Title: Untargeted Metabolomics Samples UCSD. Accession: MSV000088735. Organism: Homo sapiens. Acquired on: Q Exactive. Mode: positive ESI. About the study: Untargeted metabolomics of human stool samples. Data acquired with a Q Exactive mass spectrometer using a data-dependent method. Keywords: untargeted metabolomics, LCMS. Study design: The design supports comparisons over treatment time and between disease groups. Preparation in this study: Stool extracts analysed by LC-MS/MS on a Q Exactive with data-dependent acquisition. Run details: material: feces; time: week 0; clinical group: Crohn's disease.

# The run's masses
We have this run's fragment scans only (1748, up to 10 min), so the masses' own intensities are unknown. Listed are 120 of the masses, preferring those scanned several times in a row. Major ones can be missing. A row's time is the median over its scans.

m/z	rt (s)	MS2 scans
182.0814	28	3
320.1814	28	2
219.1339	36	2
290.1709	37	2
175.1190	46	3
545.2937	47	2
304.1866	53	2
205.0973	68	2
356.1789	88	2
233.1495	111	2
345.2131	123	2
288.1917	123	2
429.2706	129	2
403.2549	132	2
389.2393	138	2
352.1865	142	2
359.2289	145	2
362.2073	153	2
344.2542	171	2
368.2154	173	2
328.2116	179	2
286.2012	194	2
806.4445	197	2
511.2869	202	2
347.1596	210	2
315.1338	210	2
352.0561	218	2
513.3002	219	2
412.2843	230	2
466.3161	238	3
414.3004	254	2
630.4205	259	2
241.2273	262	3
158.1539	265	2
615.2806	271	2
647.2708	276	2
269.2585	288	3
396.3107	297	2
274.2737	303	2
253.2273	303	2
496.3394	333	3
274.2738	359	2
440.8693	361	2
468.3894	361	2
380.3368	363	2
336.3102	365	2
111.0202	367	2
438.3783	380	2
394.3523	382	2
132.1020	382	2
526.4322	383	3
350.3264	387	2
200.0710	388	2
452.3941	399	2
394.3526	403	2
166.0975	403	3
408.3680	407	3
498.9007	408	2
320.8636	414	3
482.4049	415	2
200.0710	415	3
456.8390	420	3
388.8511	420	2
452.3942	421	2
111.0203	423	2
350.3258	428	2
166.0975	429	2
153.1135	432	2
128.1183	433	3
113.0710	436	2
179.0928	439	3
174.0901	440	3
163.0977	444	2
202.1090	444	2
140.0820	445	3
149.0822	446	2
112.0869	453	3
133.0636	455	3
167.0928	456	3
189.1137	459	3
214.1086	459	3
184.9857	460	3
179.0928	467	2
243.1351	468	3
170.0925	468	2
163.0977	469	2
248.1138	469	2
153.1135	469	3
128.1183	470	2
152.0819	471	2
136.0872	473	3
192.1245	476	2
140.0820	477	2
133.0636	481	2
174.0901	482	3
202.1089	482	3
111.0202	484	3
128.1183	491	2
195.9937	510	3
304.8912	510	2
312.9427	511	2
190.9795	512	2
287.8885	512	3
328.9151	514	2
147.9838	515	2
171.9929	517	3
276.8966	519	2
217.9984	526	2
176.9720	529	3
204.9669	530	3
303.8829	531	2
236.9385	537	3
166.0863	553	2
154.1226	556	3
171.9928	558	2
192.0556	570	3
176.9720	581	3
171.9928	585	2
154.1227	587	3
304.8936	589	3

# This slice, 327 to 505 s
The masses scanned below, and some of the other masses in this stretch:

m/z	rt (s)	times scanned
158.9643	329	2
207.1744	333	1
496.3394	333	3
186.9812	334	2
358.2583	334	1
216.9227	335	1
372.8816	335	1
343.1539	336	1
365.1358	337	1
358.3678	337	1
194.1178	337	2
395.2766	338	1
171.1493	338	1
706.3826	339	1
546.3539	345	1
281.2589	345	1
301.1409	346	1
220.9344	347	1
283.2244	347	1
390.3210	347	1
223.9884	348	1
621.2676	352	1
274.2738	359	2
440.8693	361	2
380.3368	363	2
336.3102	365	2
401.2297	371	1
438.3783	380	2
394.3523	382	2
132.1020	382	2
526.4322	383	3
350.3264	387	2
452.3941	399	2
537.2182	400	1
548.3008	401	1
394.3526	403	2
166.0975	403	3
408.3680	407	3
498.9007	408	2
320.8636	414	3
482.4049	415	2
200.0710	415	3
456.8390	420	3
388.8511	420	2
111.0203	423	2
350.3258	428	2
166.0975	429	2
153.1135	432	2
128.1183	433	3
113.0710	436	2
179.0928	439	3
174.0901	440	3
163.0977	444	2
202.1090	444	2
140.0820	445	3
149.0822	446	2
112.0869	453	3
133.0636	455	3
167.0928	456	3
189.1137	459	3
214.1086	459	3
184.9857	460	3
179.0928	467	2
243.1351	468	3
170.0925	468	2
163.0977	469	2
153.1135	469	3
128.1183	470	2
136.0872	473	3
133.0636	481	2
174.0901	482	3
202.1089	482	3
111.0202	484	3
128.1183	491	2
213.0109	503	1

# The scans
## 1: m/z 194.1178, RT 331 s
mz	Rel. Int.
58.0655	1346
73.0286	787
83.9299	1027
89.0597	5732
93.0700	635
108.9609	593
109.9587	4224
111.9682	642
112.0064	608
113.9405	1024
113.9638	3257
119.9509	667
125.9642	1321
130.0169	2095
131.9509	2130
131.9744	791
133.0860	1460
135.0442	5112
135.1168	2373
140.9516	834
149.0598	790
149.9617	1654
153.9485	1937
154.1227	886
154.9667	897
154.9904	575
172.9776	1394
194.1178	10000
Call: Best ion formula, uncertain: C11H16NO2+.

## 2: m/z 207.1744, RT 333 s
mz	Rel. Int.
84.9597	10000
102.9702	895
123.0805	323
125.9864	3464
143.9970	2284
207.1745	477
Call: Best ion formula, uncertain: C14H23O+. This ion alone may not settle the call. Much of the strong signal is not assigned to this ion.

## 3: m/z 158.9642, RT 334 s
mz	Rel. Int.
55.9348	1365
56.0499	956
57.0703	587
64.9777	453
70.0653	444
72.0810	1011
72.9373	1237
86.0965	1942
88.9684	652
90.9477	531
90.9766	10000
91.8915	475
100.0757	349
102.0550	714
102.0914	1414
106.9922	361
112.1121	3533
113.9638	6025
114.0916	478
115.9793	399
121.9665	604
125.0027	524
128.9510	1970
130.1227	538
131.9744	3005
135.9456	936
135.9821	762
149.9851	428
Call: Likely salt cluster ion. This scan alone may not settle the call. (p = 0.78)

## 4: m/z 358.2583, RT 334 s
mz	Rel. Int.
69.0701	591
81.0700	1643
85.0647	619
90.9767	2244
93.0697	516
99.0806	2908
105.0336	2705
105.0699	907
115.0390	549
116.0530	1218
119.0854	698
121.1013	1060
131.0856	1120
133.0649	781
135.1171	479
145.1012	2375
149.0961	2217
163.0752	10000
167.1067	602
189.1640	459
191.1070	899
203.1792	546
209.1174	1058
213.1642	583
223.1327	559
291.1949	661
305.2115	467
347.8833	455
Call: Formula candidates: C19H36NO5+, score 0.69. If C19H36NO5+: fragments: 305.2115 C19H29O3+, 291.1949 C18H27O3+, 213.1642 C16H21+, 191.1070 C12H15O2+, 189.1640 C14H21+, 167.1067 C10H15O2+, 163.0752 C10H11O2+, 149.0961 C10H13O+, 145.1012 C11H13+, 135.1171 C10H15+, 133.0649 C9H9O+, 131.0856 C10H11+, 121.1013 C9H13+, 119.0854 C9H11+, 115.0390 C5H7O3+, 105.0699 C8H9+, 105.0336 C7H5O+, 99.0806 C6H11O+, 93.0697 C7H9+, 85.0647 C5H9O+, 81.0700 C6H9+, 69.0701 C5H9+.

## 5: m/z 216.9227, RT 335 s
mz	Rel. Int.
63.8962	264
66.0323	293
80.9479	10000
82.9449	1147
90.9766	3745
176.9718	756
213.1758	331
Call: Reads as salt cluster ion (C2O2ClF3Na3+). (p = 0.97)

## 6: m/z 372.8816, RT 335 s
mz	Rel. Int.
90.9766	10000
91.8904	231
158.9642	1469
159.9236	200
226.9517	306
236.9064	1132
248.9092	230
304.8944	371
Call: Likely inorganic or metal-containing ion. (p = 0.80)

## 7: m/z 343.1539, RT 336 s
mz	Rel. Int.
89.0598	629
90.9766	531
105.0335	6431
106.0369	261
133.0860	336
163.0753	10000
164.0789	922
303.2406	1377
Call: [M+H]+ of C20H22O5; best candidate, uncertain: Di(propylene glycol) dibenzoate, CC(COCC(C)OC(=O)c1ccccc1)OC(=O)c1ccccc1. (p = 0.60). Likely class: Benzene and substituted derivatives.
Peaks: m/z 105.0335 C7H5O+; m/z 163.0753 C10H11O2+
Structure candidates for C20H22O5 [M+H]+, most likely first: 60% Di(propylene glycol) dibenzoate, CC(COCC(C)OC(=O)c1ccccc1)OC(=O)c1ccccc1; 11% 2-(2-benzoyloxypropoxy)propyl benzoate, CC(COC(=O)c1ccccc1)OCC(C)OC(=O)c1ccccc1; 10% 3-(3-benzoyloxypropoxy)propyl benzoate, O=C(OCCCOCCCOC(=O)c1ccccc1)c1ccccc1; 9% 2-(1-benzoyloxypropan-2-yloxy)propyl benzoate, CC(COC(=O)c1ccccc1)OC(C)COC(=O)c1ccccc1; 10% something else

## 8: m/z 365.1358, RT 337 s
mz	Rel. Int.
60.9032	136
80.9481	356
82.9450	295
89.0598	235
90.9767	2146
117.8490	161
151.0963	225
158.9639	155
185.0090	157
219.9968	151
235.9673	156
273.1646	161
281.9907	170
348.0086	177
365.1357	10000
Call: Elutes with scan 7, and the two masses fit one molecule, C20H22O5, as [M+H]+ there and [M+Na]+ here. The ion is then C20H22NaO5+.

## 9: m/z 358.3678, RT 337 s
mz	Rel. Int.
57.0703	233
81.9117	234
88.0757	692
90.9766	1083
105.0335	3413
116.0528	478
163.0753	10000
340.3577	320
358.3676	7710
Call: Ion formula C22H48NO2+; adduct and structure open.

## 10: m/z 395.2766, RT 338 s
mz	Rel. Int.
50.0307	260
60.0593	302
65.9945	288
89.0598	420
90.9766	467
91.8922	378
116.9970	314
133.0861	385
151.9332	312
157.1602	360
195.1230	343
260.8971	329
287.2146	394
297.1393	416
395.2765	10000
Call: Best ion formula, uncertain: C21H40NaO5+. This ion alone may not settle the call.

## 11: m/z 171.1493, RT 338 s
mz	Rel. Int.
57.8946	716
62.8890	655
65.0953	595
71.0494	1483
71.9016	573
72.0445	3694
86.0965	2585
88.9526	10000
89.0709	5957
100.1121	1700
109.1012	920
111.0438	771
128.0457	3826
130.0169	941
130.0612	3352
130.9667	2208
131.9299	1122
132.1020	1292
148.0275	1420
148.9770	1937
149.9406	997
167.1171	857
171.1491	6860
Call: Best ion formula, uncertain: C9H19N2O+. This scan alone may not settle the call. Much of the strong signal is not assigned to this ion.

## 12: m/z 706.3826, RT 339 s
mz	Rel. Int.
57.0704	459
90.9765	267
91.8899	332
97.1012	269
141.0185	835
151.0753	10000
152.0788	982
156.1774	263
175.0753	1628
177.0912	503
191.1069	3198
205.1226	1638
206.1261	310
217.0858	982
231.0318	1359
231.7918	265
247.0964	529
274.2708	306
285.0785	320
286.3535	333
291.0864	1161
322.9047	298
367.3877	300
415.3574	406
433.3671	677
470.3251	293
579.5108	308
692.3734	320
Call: Low-mass fragments fit 151.0753 C9H11O2+, 141.0185 C6H5O4+.

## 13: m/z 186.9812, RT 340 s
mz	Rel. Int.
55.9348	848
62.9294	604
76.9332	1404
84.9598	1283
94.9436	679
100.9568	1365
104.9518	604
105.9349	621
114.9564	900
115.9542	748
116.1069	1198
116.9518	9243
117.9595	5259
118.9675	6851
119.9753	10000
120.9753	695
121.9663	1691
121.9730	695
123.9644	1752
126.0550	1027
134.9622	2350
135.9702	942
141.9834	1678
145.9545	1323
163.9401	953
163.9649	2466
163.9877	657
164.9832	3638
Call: Likely inorganic or metal-containing ion. (p = 0.80)

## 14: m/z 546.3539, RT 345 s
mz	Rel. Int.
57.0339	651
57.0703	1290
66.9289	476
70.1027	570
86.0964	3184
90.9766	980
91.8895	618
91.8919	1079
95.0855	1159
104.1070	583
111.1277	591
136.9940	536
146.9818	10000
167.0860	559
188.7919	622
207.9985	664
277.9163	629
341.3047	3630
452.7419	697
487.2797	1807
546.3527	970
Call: Likely formula C26H54NO7P ([M+Na]+, ion C26H54NNaO7P+). (p = 0.94). Likely class: Glycerophospholipids.
Peaks: m/z 57.0339 C3H5O+; m/z 57.0703 C4H9+; m/z 86.0964 C5H12N+; m/z 95.0855 C7H11+; m/z 104.1070 C5H14NO+; m/z 146.9818 C2H5NaO4P+; m/z 167.0860 C13H11+; m/z 207.9985 C3H8NNaO6P+; m/z 341.3047 C21H41O3+; m/z 487.2797 C23H45NaO7P+ loss of C3H9N; m/z 546.3527 precursor

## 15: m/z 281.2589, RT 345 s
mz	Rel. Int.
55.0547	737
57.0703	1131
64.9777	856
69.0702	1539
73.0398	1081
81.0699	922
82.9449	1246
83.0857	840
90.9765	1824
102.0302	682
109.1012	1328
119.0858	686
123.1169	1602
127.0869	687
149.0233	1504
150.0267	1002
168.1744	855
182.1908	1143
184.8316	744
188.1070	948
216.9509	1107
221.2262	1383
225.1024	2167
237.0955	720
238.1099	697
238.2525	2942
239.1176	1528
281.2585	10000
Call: Likely formula C17H32N2O ([M+H]+, ion C17H33N2O+). This scan alone may not settle the call. (p = 0.74).
Peaks: m/z 55.0547 C4H7+; m/z 57.0703 C4H9+; m/z 69.0702 C5H9+; m/z 73.0398 C2H5N2O+; m/z 81.0699 C6H9+; m/z 83.0857 C6H11+; m/z 109.1012 C8H13+; m/z 119.0858 C9H11+; m/z 123.1169 C9H15+; m/z 127.0869 C6H11N2O+; m/z 168.1744 C11H22N+; m/z 182.1908 C12H24N+ loss of C5H9NO; m/z 221.2262 C16H29+ loss of CH4N2O; m/z 238.2525 C16H32N+ loss of HNCO; m/z 281.2585 precursor

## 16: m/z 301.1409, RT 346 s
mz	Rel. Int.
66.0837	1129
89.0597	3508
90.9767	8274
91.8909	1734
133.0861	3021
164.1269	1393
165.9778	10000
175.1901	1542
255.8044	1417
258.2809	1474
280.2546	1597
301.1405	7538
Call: Ion formula C16H22NaO4+; adduct and structure open. This ion alone may not settle the call.

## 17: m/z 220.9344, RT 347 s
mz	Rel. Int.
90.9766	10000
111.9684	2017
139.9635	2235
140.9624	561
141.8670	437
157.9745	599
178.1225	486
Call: Likely inorganic or metal-containing ion. (p = 0.80)

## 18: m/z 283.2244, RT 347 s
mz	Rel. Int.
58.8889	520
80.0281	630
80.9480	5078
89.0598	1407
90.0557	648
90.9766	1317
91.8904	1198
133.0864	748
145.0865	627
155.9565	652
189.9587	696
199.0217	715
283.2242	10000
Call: Best ion formula, uncertain: C15H32NaO3+. This ion alone may not settle the call.

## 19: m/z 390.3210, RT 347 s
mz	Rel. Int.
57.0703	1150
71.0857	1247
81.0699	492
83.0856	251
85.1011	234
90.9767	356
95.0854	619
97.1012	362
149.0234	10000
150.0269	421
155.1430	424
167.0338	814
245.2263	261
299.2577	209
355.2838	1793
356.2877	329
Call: Ion formula C21H44NO5+; adduct and structure open.

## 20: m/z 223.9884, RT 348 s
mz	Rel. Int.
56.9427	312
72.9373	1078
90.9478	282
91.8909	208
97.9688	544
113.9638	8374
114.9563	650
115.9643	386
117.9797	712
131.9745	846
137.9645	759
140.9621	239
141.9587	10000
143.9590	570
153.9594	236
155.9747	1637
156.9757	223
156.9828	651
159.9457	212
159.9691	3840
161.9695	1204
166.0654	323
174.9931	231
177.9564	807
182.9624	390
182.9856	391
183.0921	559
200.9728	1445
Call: Likely inorganic or metal-containing ion. (p = 0.80)

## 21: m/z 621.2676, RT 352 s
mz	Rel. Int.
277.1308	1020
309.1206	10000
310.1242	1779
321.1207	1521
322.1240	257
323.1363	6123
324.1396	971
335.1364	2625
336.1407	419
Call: Likely formula C34H38N4O6 ([M+Na]+, ion C34H38N4NaO6+). (p = 0.71). Likely class: Tetrapyrroles and derivatives.
Peaks: m/z 277.1308 C16H18N2NaO+; m/z 309.1206 C16H18N2NaO3+; m/z 321.1207 C17H18N2NaO3+; m/z 323.1363 C17H20N2NaO3+; m/z 335.1364 C18H20N2NaO3+

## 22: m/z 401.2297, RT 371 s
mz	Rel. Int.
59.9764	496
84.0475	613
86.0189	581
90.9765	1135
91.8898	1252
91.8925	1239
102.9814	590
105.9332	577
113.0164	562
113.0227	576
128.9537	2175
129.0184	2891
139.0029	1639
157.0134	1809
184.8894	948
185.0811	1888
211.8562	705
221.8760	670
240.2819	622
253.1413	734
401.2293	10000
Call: Best ion formula, uncertain: C22H34NaO5+. This scan alone may not settle the call.

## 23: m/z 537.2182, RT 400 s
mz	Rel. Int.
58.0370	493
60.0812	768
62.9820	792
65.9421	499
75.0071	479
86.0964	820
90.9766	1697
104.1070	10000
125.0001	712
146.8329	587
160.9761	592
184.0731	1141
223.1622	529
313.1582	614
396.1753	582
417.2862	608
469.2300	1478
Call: Low-mass fragments fit 104.1070 C5H14NO+, 86.0964 C5H12N+, 60.0812 C3H10N+.

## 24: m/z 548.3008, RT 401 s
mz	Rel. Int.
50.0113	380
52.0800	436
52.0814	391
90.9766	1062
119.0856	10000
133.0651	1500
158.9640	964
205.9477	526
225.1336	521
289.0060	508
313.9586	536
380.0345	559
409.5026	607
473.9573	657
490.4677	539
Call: Formula candidates: C33H42NO6+, score 0.14. Low-mass fragments fit 119.0856 C9H11+.

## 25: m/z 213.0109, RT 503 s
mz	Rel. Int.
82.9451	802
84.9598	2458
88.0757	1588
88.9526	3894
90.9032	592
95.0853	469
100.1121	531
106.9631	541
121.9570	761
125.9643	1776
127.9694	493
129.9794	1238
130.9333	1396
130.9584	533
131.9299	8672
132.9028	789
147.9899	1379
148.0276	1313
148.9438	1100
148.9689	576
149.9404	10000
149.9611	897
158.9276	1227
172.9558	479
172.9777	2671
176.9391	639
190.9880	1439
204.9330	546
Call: Likely inorganic or metal-containing ion. (p = 0.80)

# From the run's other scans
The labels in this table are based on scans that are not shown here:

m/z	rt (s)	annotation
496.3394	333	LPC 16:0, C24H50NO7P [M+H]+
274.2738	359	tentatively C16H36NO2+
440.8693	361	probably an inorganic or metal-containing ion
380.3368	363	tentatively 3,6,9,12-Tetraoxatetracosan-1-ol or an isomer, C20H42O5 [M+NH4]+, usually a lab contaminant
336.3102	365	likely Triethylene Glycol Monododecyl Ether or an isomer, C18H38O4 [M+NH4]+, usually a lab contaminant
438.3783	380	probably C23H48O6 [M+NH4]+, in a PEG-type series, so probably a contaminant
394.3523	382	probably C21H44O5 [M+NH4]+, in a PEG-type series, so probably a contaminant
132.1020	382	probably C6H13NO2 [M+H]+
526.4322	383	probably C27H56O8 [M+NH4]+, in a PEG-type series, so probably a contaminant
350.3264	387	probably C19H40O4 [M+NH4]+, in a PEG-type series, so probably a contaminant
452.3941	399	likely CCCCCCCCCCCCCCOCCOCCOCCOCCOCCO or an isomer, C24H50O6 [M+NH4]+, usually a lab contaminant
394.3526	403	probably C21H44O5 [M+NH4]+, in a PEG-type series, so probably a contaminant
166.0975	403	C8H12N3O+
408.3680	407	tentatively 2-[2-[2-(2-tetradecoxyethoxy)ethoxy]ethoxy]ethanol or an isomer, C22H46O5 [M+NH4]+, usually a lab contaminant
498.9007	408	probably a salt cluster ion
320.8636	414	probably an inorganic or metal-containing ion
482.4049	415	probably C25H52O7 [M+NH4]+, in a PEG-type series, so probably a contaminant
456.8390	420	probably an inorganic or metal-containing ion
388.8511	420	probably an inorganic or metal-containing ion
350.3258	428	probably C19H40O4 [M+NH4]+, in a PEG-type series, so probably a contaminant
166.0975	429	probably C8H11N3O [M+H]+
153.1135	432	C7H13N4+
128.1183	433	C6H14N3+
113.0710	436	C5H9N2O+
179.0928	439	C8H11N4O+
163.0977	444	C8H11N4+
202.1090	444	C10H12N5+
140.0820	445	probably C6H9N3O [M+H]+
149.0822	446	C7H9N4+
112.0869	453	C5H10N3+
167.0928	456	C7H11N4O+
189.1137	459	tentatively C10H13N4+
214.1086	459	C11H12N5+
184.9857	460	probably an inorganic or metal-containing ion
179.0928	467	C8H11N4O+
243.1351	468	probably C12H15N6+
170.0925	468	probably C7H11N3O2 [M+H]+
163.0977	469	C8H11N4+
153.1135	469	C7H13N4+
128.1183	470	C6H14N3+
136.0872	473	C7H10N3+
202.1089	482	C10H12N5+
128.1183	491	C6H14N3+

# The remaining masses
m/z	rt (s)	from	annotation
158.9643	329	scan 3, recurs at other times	probably a salt cluster ion (perhaps background, or a peak's tail)
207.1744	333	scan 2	tentatively C14H23O+ (the spectrum may be mixed)
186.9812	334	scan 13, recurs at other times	probably an inorganic or metal-containing ion (perhaps background, or a peak's tail)
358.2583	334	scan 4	unlabelled
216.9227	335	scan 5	probably a salt cluster ion
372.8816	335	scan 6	probably an inorganic or metal-containing ion
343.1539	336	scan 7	tentatively Di(propylene glycol) dibenzoate, C20H22O5 [M+H]+, usually a lab contaminant
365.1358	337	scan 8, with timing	probably [M+Na]+ of the molecule that gives 343.1539 (tentatively Di(propylene glycol) dibenzoate), usually a lab contaminant
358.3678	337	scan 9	probably C22H48NO2+
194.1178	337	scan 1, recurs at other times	tentatively C11H16NO2+ (perhaps background, or a peak's tail)
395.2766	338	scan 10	tentatively C21H40NaO5+
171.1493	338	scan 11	tentatively C9H19N2O+ (the spectrum may be mixed)
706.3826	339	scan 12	unlabelled
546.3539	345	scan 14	probably C26H54NO7P [M+Na]+
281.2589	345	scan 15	probably C17H32N2O [M+H]+
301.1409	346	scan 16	probably C16H22NaO4+
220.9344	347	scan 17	probably an inorganic or metal-containing ion
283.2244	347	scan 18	tentatively C15H32NaO3+
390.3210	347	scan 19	probably C21H44NO5+
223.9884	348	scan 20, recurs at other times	probably an inorganic or metal-containing ion (perhaps background, or a peak's tail)
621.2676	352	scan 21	probably C34H38N4O6 [M+Na]+
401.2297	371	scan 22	tentatively C22H34NaO5+
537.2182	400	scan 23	unlabelled
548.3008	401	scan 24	unlabelled
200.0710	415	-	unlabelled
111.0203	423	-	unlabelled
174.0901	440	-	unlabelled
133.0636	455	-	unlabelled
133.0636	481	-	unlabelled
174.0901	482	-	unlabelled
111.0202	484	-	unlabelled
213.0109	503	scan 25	probably an inorganic or metal-containing ion

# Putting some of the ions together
- At 336 s, 2 masses probably come from one molecule, tentatively Di(propylene glycol) dibenzoate (C20H22O5), usually a lab contaminant: 343.1539 [M+H]+ and 365.1358 [M+Na]+.